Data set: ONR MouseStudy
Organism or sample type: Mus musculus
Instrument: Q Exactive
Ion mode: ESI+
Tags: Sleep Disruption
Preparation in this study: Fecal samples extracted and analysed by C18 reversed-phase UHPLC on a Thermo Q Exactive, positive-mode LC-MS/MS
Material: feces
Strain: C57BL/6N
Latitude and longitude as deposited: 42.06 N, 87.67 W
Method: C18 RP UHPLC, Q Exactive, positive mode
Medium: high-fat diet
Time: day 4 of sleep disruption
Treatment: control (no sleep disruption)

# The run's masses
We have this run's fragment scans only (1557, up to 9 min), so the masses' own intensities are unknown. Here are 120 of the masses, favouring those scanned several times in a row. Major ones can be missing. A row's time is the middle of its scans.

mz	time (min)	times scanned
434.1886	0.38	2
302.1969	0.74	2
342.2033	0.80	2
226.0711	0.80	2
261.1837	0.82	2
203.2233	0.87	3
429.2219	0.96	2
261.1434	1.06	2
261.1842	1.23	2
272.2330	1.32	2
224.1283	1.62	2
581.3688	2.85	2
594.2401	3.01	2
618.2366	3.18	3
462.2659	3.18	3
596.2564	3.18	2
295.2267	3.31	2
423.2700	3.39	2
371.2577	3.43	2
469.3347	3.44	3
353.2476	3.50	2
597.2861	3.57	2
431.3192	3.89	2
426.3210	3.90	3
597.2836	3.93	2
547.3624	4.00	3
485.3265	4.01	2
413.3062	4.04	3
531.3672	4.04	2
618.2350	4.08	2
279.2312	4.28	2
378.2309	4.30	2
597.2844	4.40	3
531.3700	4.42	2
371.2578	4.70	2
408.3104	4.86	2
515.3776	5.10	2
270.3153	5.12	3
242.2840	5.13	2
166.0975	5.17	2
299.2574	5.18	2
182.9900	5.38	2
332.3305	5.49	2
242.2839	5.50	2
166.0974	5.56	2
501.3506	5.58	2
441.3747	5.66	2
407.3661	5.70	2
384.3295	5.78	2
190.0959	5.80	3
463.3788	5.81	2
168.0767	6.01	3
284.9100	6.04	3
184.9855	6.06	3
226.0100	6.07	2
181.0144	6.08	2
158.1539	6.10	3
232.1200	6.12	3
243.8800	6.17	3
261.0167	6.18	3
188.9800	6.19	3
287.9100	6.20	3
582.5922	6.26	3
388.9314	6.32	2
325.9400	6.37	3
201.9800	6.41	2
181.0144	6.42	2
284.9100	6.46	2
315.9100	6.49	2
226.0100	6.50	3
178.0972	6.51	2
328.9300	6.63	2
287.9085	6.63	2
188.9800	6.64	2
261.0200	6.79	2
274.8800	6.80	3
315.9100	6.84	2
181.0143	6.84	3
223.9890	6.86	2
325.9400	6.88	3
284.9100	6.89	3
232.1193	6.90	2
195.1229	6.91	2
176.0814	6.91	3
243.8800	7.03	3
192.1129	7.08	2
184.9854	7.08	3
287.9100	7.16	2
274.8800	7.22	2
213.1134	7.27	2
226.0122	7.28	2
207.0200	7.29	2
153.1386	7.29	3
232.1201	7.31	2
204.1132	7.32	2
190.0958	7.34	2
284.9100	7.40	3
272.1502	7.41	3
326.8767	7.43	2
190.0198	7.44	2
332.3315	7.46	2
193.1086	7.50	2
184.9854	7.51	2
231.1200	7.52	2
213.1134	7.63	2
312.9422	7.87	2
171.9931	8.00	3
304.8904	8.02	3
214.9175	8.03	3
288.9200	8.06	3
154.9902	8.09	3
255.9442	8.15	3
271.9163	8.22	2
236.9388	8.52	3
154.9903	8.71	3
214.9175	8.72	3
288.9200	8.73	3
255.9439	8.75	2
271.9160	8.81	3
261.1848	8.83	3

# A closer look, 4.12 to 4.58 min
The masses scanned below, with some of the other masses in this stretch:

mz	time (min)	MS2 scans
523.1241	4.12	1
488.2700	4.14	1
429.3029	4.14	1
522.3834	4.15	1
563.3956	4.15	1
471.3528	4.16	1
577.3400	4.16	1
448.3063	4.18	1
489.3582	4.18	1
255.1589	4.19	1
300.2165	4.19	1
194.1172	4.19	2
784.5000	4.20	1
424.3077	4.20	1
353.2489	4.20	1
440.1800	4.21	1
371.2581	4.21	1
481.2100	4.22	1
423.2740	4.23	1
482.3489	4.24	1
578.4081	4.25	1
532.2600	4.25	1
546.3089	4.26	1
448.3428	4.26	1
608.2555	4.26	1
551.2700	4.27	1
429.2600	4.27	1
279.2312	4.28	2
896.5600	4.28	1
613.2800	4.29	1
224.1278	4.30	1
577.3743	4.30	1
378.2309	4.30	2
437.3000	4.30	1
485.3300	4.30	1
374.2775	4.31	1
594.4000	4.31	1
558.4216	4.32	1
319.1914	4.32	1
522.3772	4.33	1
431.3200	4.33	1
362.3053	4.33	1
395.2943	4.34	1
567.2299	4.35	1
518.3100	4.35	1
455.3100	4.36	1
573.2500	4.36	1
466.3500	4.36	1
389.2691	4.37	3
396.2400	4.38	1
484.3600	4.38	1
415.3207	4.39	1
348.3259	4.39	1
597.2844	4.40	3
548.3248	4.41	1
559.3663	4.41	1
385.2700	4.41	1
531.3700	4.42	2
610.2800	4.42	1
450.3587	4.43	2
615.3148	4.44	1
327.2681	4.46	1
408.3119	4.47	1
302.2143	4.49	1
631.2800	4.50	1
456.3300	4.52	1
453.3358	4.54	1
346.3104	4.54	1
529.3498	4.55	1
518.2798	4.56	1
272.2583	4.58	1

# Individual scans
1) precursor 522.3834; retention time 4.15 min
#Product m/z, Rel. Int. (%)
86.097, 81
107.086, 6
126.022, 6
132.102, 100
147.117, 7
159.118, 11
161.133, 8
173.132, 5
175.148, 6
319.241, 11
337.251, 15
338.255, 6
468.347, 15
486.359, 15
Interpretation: Likely formula C30H51NO6 ([M+H]+, ion C30H52NO6+). Class: Steroids and steroid derivatives.
Fragment ions: 86.097 = C5H12N+; 107.086 = C8H11+; 132.102 = C6H14NO2+; 147.117 = C11H15+; 159.118 = C12H15+; 161.133 = C12H17+; 173.132 = C13H17+; 175.148 = C13H19+; 468.347 = C30H46NO3+ (3 H2O lost); 486.359 = C30H48NO4+ (2 H2O lost)
Possible structures for C30H51NO6 [M+H]+ (probability): CC(C)CC(NC(=O)CCC(C)C1CCC2C3C(O)C(O)C4CC(O)CCC4(C)C3CCC12C)C(=O)O (in silico): 0.20; Ile/Leu-gMCA, CCC(C)C(NC(=O)CCC(C)C1CCC2C3C(O)C(O)C4CC(O)CCC4(C)C3CCC12C)C(=O)O (in silico): 0.03; something else: 0.77

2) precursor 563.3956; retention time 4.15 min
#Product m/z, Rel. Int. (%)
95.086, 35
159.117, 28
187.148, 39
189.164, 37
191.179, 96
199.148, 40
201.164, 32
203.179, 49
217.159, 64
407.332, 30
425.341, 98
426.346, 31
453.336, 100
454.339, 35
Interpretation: Likely formula C33H54O7 ([M+H]+, ion C33H55O7+).
Fragment ions: 95.086 = C7H11+; 159.117 = C12H15+; 187.148 = C14H19+; 189.164 = C14H21+; 191.179 = C14H23+; 199.148 = C15H19+; 201.164 = C15H21+; 203.179 = C15H23+; 217.159 = C15H21O+; 425.341 = C29H45O2+; 453.336 = C30H45O3+

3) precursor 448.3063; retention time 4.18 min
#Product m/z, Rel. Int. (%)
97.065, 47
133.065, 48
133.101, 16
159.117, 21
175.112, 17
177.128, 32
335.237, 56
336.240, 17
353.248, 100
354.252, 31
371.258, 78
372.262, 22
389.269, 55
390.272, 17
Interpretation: Likely formula C26H38O5 ([M+NH4]+, ion C26H42NO5+). Class: Steroids and steroid derivatives.
Fragment ions: 97.065 = C6H9O+; 133.065 = C9H9O+; 133.101 = C10H13+; 159.117 = C12H15+; 175.112 = C12H15O+; 177.128 = C12H17O+; 335.237 = C24H31O+; 353.248 = C24H33O2+; 371.258 = C24H35O3+ (C2H7NO2 lost); 389.269 = C24H37O4+ (C2H5NO lost)

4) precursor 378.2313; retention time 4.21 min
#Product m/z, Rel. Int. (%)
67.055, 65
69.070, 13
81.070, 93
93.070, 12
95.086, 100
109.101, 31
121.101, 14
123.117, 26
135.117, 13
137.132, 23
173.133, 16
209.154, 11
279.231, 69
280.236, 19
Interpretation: Likely formula C18H32O5S ([M+NH4]+, ion C18H36NO5S+).
Fragment ions: 67.055 = C5H7+; 69.070 = C5H9+; 81.070 = C6H9+; 93.070 = C7H9+; 95.086 = C7H11+; 109.101 = C8H13+; 121.101 = C9H13+; 123.117 = C9H15+; 135.117 = C10H15+; 137.132 = C10H17+; 173.133 = C13H17+; 209.154 = C13H21O2+; 279.231 = C18H31O2+

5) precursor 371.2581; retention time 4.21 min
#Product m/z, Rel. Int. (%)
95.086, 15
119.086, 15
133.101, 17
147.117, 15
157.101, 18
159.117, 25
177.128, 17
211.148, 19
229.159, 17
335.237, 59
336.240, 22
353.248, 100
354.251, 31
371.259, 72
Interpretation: Likely formula C24H38O5 ([M+H-2H2O]+, ion C24H35O3+). Class: Steroids and steroid derivatives.
Fragment ions: 95.086 = C7H11+; 119.086 = C9H11+; 133.101 = C10H13+; 147.117 = C11H15+; 157.101 = C12H13+; 159.117 = C12H15+; 177.128 = C12H17O+; 211.148 = C16H19+; 229.159 = C16H21O+; 335.237 = C24H31O+ (2 H2O lost); 353.248 = C24H33O2+ (H2O lost); 371.259 = C24H35O3+ precursor
Possible structures for C24H38O5 [M+H-2H2O]+ (probability): CC(CCC(=O)O)C1CCC2C3C(=CC(O)C12C)C1(C)CCC(O)CC1CC3O: 0.12; CC(CCC(=O)O)C1CCC2C3C(=O)C(O)C4CC(O)CCC4(C)C3CCC12C: 0.10; CC(CCC(=O)O)C1CCC2C3C(O)C=C4CC(O)CCC4(C)C3C(O)CC12C: 0.03; something else: 0.75

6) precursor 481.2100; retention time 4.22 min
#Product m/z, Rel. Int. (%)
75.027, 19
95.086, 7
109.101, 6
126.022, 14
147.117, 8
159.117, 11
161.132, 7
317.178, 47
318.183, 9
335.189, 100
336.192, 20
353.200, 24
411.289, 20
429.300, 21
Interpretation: Small ions: 159.117 C12H15+, 147.117 C11H15+, 109.101 C8H13+, 95.086 C7H11+.

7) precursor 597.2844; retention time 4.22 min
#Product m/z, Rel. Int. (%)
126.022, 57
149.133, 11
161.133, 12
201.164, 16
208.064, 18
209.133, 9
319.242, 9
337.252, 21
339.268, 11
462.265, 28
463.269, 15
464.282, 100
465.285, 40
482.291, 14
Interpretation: [M+NH4]+ of C26H45NO9S2; a weak lead is Taurochenodeoxycholic acid 3-sulfate, CC(CCC(=O)NCCS(=O)(=O)O)C1CCC2C3C(O)CC4CC(OS(=O)(=O)O)CCC4(C)C3CCC12C or something close to it.
Fragment ions: 126.022 = C2H8NO3S+; 149.133 = C11H17+; 161.133 = C12H17+; 201.164 = C15H21+; 208.064 = C7H14NO4S+; 339.268 = C24H35O+; 464.282 = C22H42NO9+
Possible structures for C26H45NO9S2 [M+NH4]+ (probability): Taurochenodeoxycholic acid 3-sulfate, CC(CCC(=O)NCCS(=O)(=O)O)C1CCC2C3C(O)CC4CC(OS(=O)(=O)O)CCC4(C)C3CCC12C: 0.18; Taurochenodeoxycholic acid 7-sulfate, CC(CCC(=O)NCCS(=O)(=O)O)C1CCC2C3C(OS(=O)(=O)O)CC4CC(O)CCC4(C)C3CCC12C: 0.04; something else: 0.78

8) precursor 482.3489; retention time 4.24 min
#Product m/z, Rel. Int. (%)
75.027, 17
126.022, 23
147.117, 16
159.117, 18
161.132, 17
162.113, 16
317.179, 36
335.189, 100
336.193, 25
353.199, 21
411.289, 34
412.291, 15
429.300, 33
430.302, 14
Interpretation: Small ions: 161.132 C12H17+, 159.117 C12H15+, 147.117 C11H15+.

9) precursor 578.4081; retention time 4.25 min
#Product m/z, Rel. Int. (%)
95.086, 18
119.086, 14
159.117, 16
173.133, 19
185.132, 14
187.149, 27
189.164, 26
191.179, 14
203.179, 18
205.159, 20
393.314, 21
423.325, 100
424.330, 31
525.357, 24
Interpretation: Likely formula C33H52O7 ([M+NH4]+, ion C33H56NO7+).
Fragment ions: 95.086 = C7H11+; 119.086 = C9H11+; 159.117 = C12H15+; 173.133 = C13H17+; 185.132 = C14H17+; 187.149 = C14H19+; 189.164 = C14H21+; 191.179 = C14H23+; 203.179 = C15H23+; 205.159 = C14H21O+; 525.357 = C33H49O5+ (2 H2O + NH3 lost)

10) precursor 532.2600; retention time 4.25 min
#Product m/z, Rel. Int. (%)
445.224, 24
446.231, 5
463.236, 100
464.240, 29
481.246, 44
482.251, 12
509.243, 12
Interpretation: Candidate ion formulas, none certain: C29H39KN3O4+, score 0.52. The first would be C29H39N3O4 as [M+K]+. Under C29H39KN3O4+: fragment formulas: 463.236 C26H36KN2O3+, 446.231 C28H32NO4+, 445.224 C26H34KN2O2+.

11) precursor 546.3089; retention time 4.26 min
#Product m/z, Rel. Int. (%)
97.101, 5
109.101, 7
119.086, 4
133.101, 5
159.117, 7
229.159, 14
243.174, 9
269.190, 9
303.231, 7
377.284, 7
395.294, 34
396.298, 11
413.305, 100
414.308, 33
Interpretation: Ion formula probably C27H48NO8S+.

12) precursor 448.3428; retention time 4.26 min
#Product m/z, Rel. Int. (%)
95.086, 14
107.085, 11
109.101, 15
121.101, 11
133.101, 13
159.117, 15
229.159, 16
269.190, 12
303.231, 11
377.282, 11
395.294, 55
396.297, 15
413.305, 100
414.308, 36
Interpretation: [M+NH4]+ of C27H42O4; a weak lead is CC(CCCC(C)C1CCC2C3C(O)CC4=CC(=O)CCC4(C)C3CCC12C)C(=O)O or something close to it. Class: Steroids and steroid derivatives.
Fragment ions: 95.086 = C7H11+; 107.085 = C8H11+; 109.101 = C8H13+; 121.101 = C9H13+; 133.101 = C10H13+; 159.117 = C12H15+; 229.159 = C16H21O+; 303.231 = C20H31O2+; 377.282 = C27H37O+; 395.294 = C27H39O2+ (2 H2O + NH3 lost); 413.305 = C27H41O3+ (H2O + NH3 lost)
Possible structures for C27H42O4 [M+NH4]+ (probability): CC(CCCC(C)C1CCC2C3C(O)CC4=CC(=O)CCC4(C)C3CCC12C)C(=O)O: 0.28; something else: 0.72

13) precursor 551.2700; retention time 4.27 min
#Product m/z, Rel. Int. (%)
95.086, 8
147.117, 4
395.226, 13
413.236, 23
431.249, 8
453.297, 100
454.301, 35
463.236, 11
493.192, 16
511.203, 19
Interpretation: Losses from the precursor: H3PO4 to 453.297. Small ions: 95.086 C7H11+.

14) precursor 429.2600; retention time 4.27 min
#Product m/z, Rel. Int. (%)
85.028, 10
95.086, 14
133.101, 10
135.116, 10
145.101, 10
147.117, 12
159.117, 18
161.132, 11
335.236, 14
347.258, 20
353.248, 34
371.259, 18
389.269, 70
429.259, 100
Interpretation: Comes out with scan 5, and the two masses fit one molecule, C24H38O5, as [M+H-2H2O]+ there and [M+Na]+ here. [M+Na]+ of C24H38O5; a weak lead is CC(CCC(=O)O)C1CCC2C3C(=O)C(O)C4CC(O)CCC4(C)C3CCC12C or something close to it. Class: Steroids and steroid derivatives.
Fragment ions: 85.028 = C4H5O2+; 95.086 = C7H11+; 133.101 = C10H13+; 135.116 = C10H15+; 145.101 = C11H13+; 147.117 = C11H15+; 159.117 = C12H15+; 161.132 = C12H17+; 371.259 = C24H35O3+; 429.259 = C24H38NaO5+ precursor

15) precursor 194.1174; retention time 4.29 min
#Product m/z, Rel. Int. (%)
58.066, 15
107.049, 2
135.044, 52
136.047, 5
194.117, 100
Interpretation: Likely formula C11H16NO2 ([M]+, ion C11H16NO2+).
Fragment ions: 58.066 = C3H8N+; 107.049 = C7H7O+ (C4H9NO lost); 135.044 = C8H7O2+ (C3H9N lost); 194.117 = C11H16NO2+ precursor
Possible structures for C11H16NO2 [M]+ (probability): (4-carboxyphenyl)methyl-trimethylazanium, C[N+](C)(C)Cc1ccc(C(=O)O)cc1: 0.56; (3-carboxyphenyl)methyl-trimethylazanium, C[N+](C)(C)Cc1cccc(C(=O)O)c1: 0.06; something else: 0.38

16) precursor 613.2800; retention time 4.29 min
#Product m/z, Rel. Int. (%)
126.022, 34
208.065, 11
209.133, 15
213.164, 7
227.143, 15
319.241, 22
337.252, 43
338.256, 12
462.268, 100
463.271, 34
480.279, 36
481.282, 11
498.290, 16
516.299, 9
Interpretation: [M+NH4]+ of C26H45NO10S2; a weak lead is 3-Sulfocholyltaurine, CC(CCC(=O)NCCS(=O)(=O)O)C1CCC2C3C(O)CC4CC(OS(=O)(=O)O)CCC4(C)C3CC(O)C12C or something close to it. Class: Steroids and steroid derivatives.
Fragment ions: 126.022 = C2H8NO3S+; 208.065 = C7H14NO4S+; 213.164 = C16H21+; 227.143 = C16H19O+; 498.290 = C23H48NO6S2+; 516.299 = C26H46NO7S+ (H3NO3S lost)
Possible structures for C26H45NO10S2 [M+NH4]+ (probability): 3-Sulfocholyltaurine, CC(CCC(=O)NCCS(=O)(=O)O)C1CCC2C3C(O)CC4CC(OS(=O)(=O)O)CCC4(C)C3CC(O)C12C: 0.28; CC(CCC(=O)NCCS(=O)(=O)O)C1CCC2C3C(OS(=O)(=O)O)CC4CC(O)CCC4(C)C3CC(O)C12C: 0.14; CC(CCC(=O)NCCS(=O)(=O)O)C1CCC2C3C(O)CC4CC(O)CCC4(C)C3CC(OS(=O)(=O)O)C12C (in silico): 0.03; something else: 0.55

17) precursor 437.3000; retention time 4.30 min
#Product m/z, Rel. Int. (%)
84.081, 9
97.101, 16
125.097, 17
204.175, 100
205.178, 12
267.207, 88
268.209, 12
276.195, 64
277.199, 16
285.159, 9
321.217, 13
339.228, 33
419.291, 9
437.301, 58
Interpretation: Ion formula probably C24H41N2O5+.
Fragment ions: 84.081 = C5H10N+; 97.101 = C7H13+; 125.097 = C8H13O+; 204.175 = C14H22N+; 267.207 = C15H27N2O2+; 276.195 = C17H26NO2+; 321.217 = C18H29N2O3+; 339.228 = C18H31N2O4+ (C6H10O lost); 419.291 = C24H39N2O4+ (H2O lost); 437.301 = C24H41N2O5+ precursor

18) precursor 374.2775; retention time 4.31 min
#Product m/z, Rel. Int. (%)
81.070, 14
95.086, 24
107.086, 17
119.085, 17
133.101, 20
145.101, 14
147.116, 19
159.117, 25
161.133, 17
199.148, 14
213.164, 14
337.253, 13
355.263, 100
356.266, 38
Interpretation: Ion formula probably C24H37O3+. The selected precursor is its M+1 isotope peak.

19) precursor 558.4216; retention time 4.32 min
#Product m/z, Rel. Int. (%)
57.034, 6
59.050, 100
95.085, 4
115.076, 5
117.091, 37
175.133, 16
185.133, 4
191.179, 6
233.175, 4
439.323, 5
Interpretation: [M+NH4]+ of C27H56O10, probably PPG (9), CC(O)COC(C)COC(C)COC(C)COC(C)COC(C)COC(C)COC(C)COC(C)CO. Class: Organooxygen compounds.
Fragment ions: 57.034 = C3H5O+; 59.050 = C3H7O+; 95.085 = C7H11+; 115.076 = C6H11O2+; 117.091 = C6H13O2+; 175.133 = C9H19O3+; 185.133 = C14H17+; 191.179 = C14H23+; 233.175 = C12H25O4+
Possible structures for C27H56O10 [M+NH4]+ (probability): PPG (9), CC(O)COC(C)COC(C)COC(C)COC(C)COC(C)COC(C)COC(C)COC(C)CO: 0.88; something else: 0.12

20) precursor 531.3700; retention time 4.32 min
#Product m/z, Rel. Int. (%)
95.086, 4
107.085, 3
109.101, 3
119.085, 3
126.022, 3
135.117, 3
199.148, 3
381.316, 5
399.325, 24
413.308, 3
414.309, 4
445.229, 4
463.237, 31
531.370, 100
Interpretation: Ion formula probably C32H51O6+. This scan alone may not settle the call.

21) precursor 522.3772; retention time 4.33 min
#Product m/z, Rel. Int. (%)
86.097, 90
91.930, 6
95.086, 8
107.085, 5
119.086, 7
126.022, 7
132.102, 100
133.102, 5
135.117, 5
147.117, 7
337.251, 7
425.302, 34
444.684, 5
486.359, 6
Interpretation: Likely formula C30H51NO6 ([M+H]+, ion C30H52NO6+). Class: Steroids and steroid derivatives.
Fragment ions: 86.097 = C5H12N+; 95.086 = C7H11+; 107.085 = C8H11+; 119.086 = C9H11+; 132.102 = C6H14NO2+; 133.102 = C10H13+; 135.117 = C10H15+; 147.117 = C11H15+; 425.302 = C28H41O3+; 486.359 = C30H48NO4+ (2 H2O lost)
Possible structures for C30H51NO6 [M+H]+ (probability): CC(C)CC(NC(=O)CCC(C)C1CCC2C3C(O)C(O)C4CC(O)CCC4(C)C3CCC12C)C(=O)O (in silico): 0.20; Ile/Leu-gMCA, CCC(C)C(NC(=O)CCC(C)C1CCC2C3C(O)C(O)C4CC(O)CCC4(C)C3CCC12C)C(=O)O (in silico): 0.03; something else: 0.77

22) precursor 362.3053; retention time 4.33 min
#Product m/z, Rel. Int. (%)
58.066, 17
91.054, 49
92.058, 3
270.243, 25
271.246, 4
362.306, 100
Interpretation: Likely C[N+](C)(CCCCCCCCCCCCCC(=O)O)Cc1ccccc1 or a close isomer (C23H40NO2, [M]+). Class: Benzene and substituted derivatives.
Fragment ions: 58.066 = C3H8N+; 91.054 = C7H7+; 270.243 = C16H32NO2+ (C7H8 lost); 362.306 = C23H40NO2+ precursor

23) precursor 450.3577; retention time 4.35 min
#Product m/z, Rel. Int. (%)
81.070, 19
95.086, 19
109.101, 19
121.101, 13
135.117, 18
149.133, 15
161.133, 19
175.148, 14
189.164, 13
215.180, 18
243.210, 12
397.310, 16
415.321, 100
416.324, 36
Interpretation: Likely formula C27H44O4 ([M+NH4]+, ion C27H48NO4+).
Fragment ions: 81.070 = C6H9+; 95.086 = C7H11+; 109.101 = C8H13+; 121.101 = C9H13+; 135.117 = C10H15+; 149.133 = C11H17+; 161.133 = C12H17+; 175.148 = C13H19+; 189.164 = C14H21+; 215.180 = C16H23+; 243.210 = C18H27+; 397.310 = C27H41O2+ (2 H2O + NH3 lost); 415.321 = C27H43O3+ (H2O + NH3 lost)

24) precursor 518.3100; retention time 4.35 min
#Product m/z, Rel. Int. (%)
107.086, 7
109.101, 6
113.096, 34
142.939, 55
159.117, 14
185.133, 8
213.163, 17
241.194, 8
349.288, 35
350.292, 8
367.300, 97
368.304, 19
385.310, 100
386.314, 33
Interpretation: Ion formula probably C26H48NO7S+. This scan alone may not settle the call.

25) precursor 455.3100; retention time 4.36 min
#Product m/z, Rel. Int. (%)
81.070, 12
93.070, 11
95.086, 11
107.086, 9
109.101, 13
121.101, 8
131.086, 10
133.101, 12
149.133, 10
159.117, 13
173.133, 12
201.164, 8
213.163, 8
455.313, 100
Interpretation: Likely formula C27H44O4 ([M+Na]+, ion C27H44NaO4+). Class: Steroids and steroid derivatives. Another ion of the same compound would help confirm this.
Fragment ions: 81.070 = C6H9+; 93.070 = C7H9+; 95.086 = C7H11+; 107.086 = C8H11+; 109.101 = C8H13+; 121.101 = C9H13+; 131.086 = C10H11+; 133.101 = C10H13+; 149.133 = C11H17+; 159.117 = C12H15+; 173.133 = C13H17+; 201.164 = C15H21+; 455.313 = C27H44NaO4+ precursor

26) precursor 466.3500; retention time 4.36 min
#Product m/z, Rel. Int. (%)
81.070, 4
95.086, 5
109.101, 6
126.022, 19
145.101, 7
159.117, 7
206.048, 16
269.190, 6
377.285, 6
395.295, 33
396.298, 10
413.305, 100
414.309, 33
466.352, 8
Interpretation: Likely formula C27H44O5 ([M+NH4]+, ion C27H48NO5+). Class: Steroids and steroid derivatives.
Fragment ions: 81.070 = C6H9+; 95.086 = C7H11+; 109.101 = C8H13+; 145.101 = C11H13+; 159.117 = C12H15+; 377.285 = C27H37O+; 395.295 = C27H39O2+; 413.305 = C27H41O3+ (2 H2O + NH3 lost); 466.352 = C27H48NO5+ precursor
Possible structures for C27H44O5 [M+NH4]+ (probability): 7beta,12alpha-Dihydroxy-3-oxo-5beta-cholestan-26-oic acid, CC(CCCC(C)C1CCC2C3C(O)CC4CC(=O)CCC4(C)C3CC(O)C12C)C(=O)O: 0.15; CC(CCC(O)C(C)C(=O)O)C1CCC2C3C(O)C=C4CC(O)CCC4(C)C3CCC12C: 0.08; C=CCC1C(O)C2C(CC(O)C3(C)C(C(C)CCC(=O)O)CCC23)C2(C)CCC(O)CC12: 0.07; something else: 0.70

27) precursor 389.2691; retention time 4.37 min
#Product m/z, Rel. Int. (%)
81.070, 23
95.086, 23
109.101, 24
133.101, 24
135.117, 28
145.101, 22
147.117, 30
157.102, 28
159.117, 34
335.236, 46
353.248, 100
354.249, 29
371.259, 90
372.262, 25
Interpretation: Likely formula C24H40O6 ([M+H-2H2O]+, ion C24H37O4+). Class: Steroids and steroid derivatives.
Fragment ions: 81.070 = C6H9+; 95.086 = C7H11+; 109.101 = C8H13+; 133.101 = C10H13+; 135.117 = C10H15+; 145.101 = C11H13+; 147.117 = C11H15+; 157.102 = C12H13+; 159.117 = C12H15+; 335.236 = C24H31O+ (3 H2O lost); 353.248 = C24H33O2+ (2 H2O lost); 371.259 = C24H35O3+ (H2O lost)
Possible structures (probability): 3beta,7alpha,12alpha-Trihydroxychol-5-en-24-oic Acid, CC(CCC(=O)O)C1CCC2C3C(O)C=C4CC(O)CCC4(C)C3CC(O)C12C as [M+H-H2O]+: 0.11; CC(CCC(=O)O)C1CCC2C3C(O)C(O)C4CC(O)CCC4(C)C3CC(O)C12C as [M+H-2H2O]+: 0.05; CC(CCC(=O)O)C1CCC2C3C(=O)C(O)C4CC(O)CCC4(C)C3CCC12C as [M+H-H2O]+: 0.04; something else: 0.80

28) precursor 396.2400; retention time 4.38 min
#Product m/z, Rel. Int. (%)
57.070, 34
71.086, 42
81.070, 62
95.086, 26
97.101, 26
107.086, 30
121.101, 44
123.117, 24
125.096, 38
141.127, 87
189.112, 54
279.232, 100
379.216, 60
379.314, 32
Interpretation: Ion formula probably C18H38NO6S+.
Fragment ions: 57.070 = C4H9+; 71.086 = C5H11+; 81.070 = C6H9+; 95.086 = C7H11+; 97.101 = C7H13+; 107.086 = C8H11+; 121.101 = C9H13+; 123.117 = C9H15+; 125.096 = C8H13O+; 141.127 = C9H17O+; 189.112 = C9H17O4+; 379.216 = C18H35O6S+ (NH3 lost)
Possible structures for C18H34O6S [M+NH4]+ (probability): CCCCCCCCC(=O)C(CCCCCCCC(=O)O)S(=O)(=O)O (in silico): 0.12; 8-(3-octyloxiran-2-yl)-8-sulfooctanoic acid, CCCCCCCCC1OC1C(CCCCCCC(=O)O)S(=O)(=O)O: 0.07; 9-(3-heptyloxiran-2-yl)-9-sulfononanoic acid, CCCCCCCC1OC1C(CCCCCCCC(=O)O)S(=O)(=O)O: 0.04; something else: 0.77

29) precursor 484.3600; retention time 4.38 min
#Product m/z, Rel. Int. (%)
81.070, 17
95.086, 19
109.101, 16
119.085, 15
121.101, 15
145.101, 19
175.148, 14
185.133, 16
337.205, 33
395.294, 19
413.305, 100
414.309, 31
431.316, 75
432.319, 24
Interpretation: Likely formula C27H46O6 ([M+NH4]+, ion C27H50NO6+). Class: Steroids and steroid derivatives.
Fragment ions: 81.070 = C6H9+; 95.086 = C7H11+; 109.101 = C8H13+; 119.085 = C9H11+; 121.101 = C9H13+; 145.101 = C11H13+; 175.148 = C13H19+; 185.133 = C14H17+; 395.294 = C27H39O2+; 413.305 = C27H41O3+; 431.316 = C27H43O4+ (2 H2O + NH3 lost)
Possible structures for C27H46O6 [M+NH4]+ (probability): CC(CCC(O)C(C)C(=O)O)C1CCC2C3C(O)CC4CC(O)CCC4(C)C3CC(O)C12C: 0.13; CC(CCCC(C)(O)C(=O)O)C1CCC2C3C(O)CC4CC(O)CCC4(C)C3CC(O)C12C: 0.11; CC(CCC(O)C(C)C(=O)O)C1C(O)CC2C3C(O)CC4CC(O)CCC4(C)C3CCC21C: 0.03; something else: 0.73

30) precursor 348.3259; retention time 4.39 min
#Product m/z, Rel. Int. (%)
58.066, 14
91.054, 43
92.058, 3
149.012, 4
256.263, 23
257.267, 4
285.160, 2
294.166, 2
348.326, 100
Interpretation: Likely formula C23H42NO ([M]+, ion C23H42NO+). Class: Benzene and substituted derivatives.
Fragment ions: 58.066 = C3H8N+; 91.054 = C7H7+; 256.263 = C16H34NO+ (C7H8 lost); 348.326 = C23H42NO+ precursor
Possible structures for C23H42NO [M]+ (probability): CCCCCCCCCCCCC(O)C[N+](C)(C)Cc1ccccc1 (in silico): 0.16; something else: 0.84

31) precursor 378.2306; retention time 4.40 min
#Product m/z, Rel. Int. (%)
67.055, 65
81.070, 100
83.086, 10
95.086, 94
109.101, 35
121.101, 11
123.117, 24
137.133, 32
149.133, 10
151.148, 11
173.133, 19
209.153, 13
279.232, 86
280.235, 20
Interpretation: Likely formula C18H32O5S ([M+NH4]+, ion C18H36NO5S+).
Fragment ions: 67.055 = C5H7+; 81.070 = C6H9+; 83.086 = C6H11+; 95.086 = C7H11+; 109.101 = C8H13+; 121.101 = C9H13+; 123.117 = C9H15+; 137.133 = C10H17+; 149.133 = C11H17+; 151.148 = C11H19+; 173.133 = C13H17+; 209.153 = C13H21O2+; 279.232 = C18H31O2+

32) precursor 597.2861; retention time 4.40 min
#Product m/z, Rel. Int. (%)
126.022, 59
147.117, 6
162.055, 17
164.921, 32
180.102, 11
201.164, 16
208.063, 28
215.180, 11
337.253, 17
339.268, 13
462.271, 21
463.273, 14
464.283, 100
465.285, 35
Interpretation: Likely Taurochenodeoxycholic acid 3-sulfate, CC(CCC(=O)NCCS(=O)(=O)O)C1CCC2C3C(O)CC4CC(OS(=O)(=O)O)CCC4(C)C3CCC12C or a close isomer (C26H45NO9S2, [M+NH4]+). Class: Steroids and steroid derivatives.
Fragment ions: 126.022 = C2H8NO3S+; 147.117 = C11H15+; 162.055 = C9H8NO2+; 180.102 = C10H14NO2+; 201.164 = C15H21+; 208.063 = C7H14NO4S+; 215.180 = C16H23+; 339.268 = C24H35O+; 463.273 = C23H43O7S+
Possible structures for C26H45NO9S2 [M+NH4]+ (probability): Taurochenodeoxycholic acid 3-sulfate, CC(CCC(=O)NCCS(=O)(=O)O)C1CCC2C3C(O)CC4CC(OS(=O)(=O)O)CCC4(C)C3CCC12C: 0.27; taurodeoxycholic acid 3-sulfate, CC(CCC(=O)NCCS(=O)(=O)O)C1CCC2C3CCC4CC(OS(=O)(=O)O)CCC4(C)C3CC(O)C12C: 0.08; Taurochenodeoxycholic acid 7-sulfate, CC(CCC(=O)NCCS(=O)(=O)O)C1CCC2C3C(OS(=O)(=O)O)CC4CC(O)CCC4(C)C3CCC12C: 0.04; something else: 0.61

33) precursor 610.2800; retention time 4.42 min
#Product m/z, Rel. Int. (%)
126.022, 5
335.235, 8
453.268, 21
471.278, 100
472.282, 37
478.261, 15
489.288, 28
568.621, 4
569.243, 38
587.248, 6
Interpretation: Candidate ion formulas, none certain: C37H40NO7+, score 0.30.

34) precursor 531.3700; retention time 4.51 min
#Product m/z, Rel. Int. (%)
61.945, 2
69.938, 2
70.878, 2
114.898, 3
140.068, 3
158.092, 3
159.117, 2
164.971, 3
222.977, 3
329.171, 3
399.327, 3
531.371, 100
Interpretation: Ion formula probably C32H51O6+. This scan alone may not settle the call.

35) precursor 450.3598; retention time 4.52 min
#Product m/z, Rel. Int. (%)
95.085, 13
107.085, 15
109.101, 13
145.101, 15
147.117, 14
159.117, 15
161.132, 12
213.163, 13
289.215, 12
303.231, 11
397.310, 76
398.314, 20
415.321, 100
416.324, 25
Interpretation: Likely formula C27H44O4 ([M+NH4]+, ion C27H48NO4+). Class: Steroids and steroid derivatives.
Fragment ions: 95.085 = C7H11+; 107.085 = C8H11+; 109.101 = C8H13+; 145.101 = C11H13+; 147.117 = C11H15+; 159.117 = C12H15+; 161.132 = C12H17+; 213.163 = C16H21+; 289.215 = C19H29O2+; 303.231 = C20H31O2+; 397.310 = C27H41O2+ (2 H2O + NH3 lost); 415.321 = C27H43O3+ (H2O + NH3 lost)
Possible structures for C27H44O4 [M+NH4]+ (probability): 3beta,7alpha-Dihydroxy-5-cholestenoate, CC(CCCC(C)C1CCC2C3C(O)C=C4CC(O)CCC4(C)C3CCC12C)C(=O)O: 0.17; CC(CCCC(C)C1CCC2C3=CCC4CC(O)CCC4(C)C3CC(O)C21C)C(=O)O (in silico): 0.03; something else: 0.80

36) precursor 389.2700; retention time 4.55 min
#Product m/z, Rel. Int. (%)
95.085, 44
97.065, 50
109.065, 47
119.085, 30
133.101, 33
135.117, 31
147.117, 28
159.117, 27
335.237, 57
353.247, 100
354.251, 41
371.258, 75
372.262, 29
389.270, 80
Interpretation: Likely 7alpha-hydroxy-3-oxochol-4-en-24-oate, CC(CCC(=O)O)C1CCC2C3C(O)CC4=CC(=O)CCC4(C)C3CCC12C or a close isomer (C24H36O4, [M+H]+). Class: Steroids and steroid derivatives.
Fragment ions: 95.085 = C7H11+; 97.065 = C6H9O+; 109.065 = C7H9O+; 119.085 = C9H11+; 133.101 = C10H13+; 135.117 = C10H15+; 147.117 = C11H15+; 159.117 = C12H15+; 335.237 = C24H31O+ (3 H2O lost); 353.247 = C24H33O2+ (2 H2O lost); 371.258 = C24H35O3+ (H2O lost); 389.270 = C24H37O4+ precursor
Possible structures for C24H36O4 [M+H]+ (probability): 7alpha-hydroxy-3-oxochol-4-en-24-oate, CC(CCC(=O)O)C1CCC2C3C(O)CC4=CC(=O)CCC4(C)C3CCC12C: 0.43; 6beta-Hydroxy-3-oxochol-4-en-24-oic Acid, CC(CCC(=O)O)C1CCC2C3CC(O)C4=CC(=O)CCC4(C)C3CCC12C: 0.05; CC(CCC(=O)O)C1CCC2C3CCC4=CC(=O)CCC4(C)C3(O)CCC12C: 0.04; something else: 0.48

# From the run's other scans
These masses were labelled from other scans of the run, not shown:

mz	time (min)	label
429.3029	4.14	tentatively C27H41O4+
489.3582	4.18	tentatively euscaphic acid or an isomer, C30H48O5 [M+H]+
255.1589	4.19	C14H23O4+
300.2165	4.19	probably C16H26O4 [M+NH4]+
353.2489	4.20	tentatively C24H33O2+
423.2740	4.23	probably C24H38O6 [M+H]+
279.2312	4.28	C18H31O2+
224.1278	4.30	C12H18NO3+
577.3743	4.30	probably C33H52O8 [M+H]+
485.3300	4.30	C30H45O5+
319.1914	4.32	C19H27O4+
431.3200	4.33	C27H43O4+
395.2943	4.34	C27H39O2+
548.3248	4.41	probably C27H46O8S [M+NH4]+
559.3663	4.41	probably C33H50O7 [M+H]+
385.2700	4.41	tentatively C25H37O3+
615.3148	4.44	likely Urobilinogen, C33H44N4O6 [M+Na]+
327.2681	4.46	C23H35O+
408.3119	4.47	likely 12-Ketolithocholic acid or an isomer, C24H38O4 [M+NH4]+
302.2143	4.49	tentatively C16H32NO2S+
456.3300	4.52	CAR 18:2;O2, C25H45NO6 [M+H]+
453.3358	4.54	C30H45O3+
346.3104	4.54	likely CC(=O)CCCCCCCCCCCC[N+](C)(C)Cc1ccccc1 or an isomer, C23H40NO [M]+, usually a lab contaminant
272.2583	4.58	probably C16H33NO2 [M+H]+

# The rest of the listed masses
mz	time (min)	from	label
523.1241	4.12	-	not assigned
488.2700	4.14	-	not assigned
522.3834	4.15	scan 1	probably C30H51NO6 [M+H]+
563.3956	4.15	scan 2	probably C33H54O7 [M+H]+
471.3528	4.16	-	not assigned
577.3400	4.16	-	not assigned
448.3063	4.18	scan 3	probably C26H38O5 [M+NH4]+
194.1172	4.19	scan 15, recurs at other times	probably C11H16NO2 [M]+ (perhaps background, or a peak's tail)
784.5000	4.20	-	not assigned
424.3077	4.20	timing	probably [M+NH4]+ of the molecule that gives 429.2600 (C24H38O5)
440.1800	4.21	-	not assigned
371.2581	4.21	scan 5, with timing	probably [M+H-2H2O]+ of the molecule that gives 429.2600 (C24H38O5)
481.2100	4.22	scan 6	not assigned
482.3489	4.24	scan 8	not assigned
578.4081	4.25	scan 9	probably C33H52O7 [M+NH4]+
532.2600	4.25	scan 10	not assigned
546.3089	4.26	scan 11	tentatively C27H48NO8S+
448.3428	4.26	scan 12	tentatively CC(CCCC(C)C1CCC2C3C(O)CC4=CC(=O)CCC4(C)C3CCC12C)C(=O)O or an isomer, C27H42O4 [M+NH4]+
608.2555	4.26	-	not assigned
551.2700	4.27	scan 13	not assigned
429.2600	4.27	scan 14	tentatively CC(CCC(=O)O)C1CCC2C3C(=O)C(O)C4CC(O)CCC4(C)C3CCC12C or an isomer, C24H38O5 [M+Na]+
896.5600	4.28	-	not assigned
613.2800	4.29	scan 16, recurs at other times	tentatively 3-Sulfocholyltaurine or an isomer, C26H45NO10S2 [M+NH4]+ (perhaps background, or a peak's tail)
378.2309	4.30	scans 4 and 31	probably C18H32O5S [M+NH4]+
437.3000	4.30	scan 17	tentatively C24H41N2O5+
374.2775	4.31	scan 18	perhaps an isotope peak of C24H37O3+
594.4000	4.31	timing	probably [M+NH4]+ of the molecule that gives 577.3743 (C33H52O8)
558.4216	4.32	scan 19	likely PPG (9), C27H56O10 [M+NH4]+, usually a lab contaminant
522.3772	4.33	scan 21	probably C30H51NO6 [M+H]+
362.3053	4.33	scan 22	likely C[N+](C)(CCCCCCCCCCCCCC(=O)O)Cc1ccccc1 or an isomer, C23H40NO2 [M]+
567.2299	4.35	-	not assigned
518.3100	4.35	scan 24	tentatively C26H48NO7S+
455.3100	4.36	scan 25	probably C27H44O4 [M+Na]+
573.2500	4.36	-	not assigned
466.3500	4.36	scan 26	probably C27H44O5 [M+NH4]+
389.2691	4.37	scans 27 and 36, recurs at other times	likely 7alpha-hydroxy-3-oxochol-4-en-24-oate or an isomer, C24H36O4 [M+H]+ (perhaps background, or a peak's tail)
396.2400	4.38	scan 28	tentatively C18H38NO6S+
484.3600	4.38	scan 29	probably C27H46O6 [M+NH4]+
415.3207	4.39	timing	probably [M+H-H2O]+ of the molecule that gives 450.3587 (C27H44O4)
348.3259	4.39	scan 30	probably C23H42NO [M]+
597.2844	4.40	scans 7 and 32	likely Taurochenodeoxycholic acid 3-sulfate or an isomer, C26H45NO9S2 [M+NH4]+
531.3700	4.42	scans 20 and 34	tentatively C32H51O6+
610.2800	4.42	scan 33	not assigned
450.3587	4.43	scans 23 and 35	probably C27H44O4 [M+NH4]+
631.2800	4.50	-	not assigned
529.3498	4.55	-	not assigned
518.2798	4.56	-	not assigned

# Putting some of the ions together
- At 4.27 min, 3 masses probably come from one molecule, tentatively CC(CCC(=O)O)C1CCC2C3C(=O)C(O)C4CC(O)CCC4(C)C3CCC12C or an isomer (C24H38O5): 429.2600 [M+Na]+, 424.3077 [M+NH4]+ and 371.2581 [M+H-2H2O]+.
- At 4.30 min, 2 masses probably come from one molecule, C33H52O8: 577.3743 [M+H]+ and 594.4000 [M+NH4]+.
- At 4.43 min, 2 masses probably come from one molecule, C27H44O4: 450.3587 [M+NH4]+ and 415.3207 [M+H-H2O]+.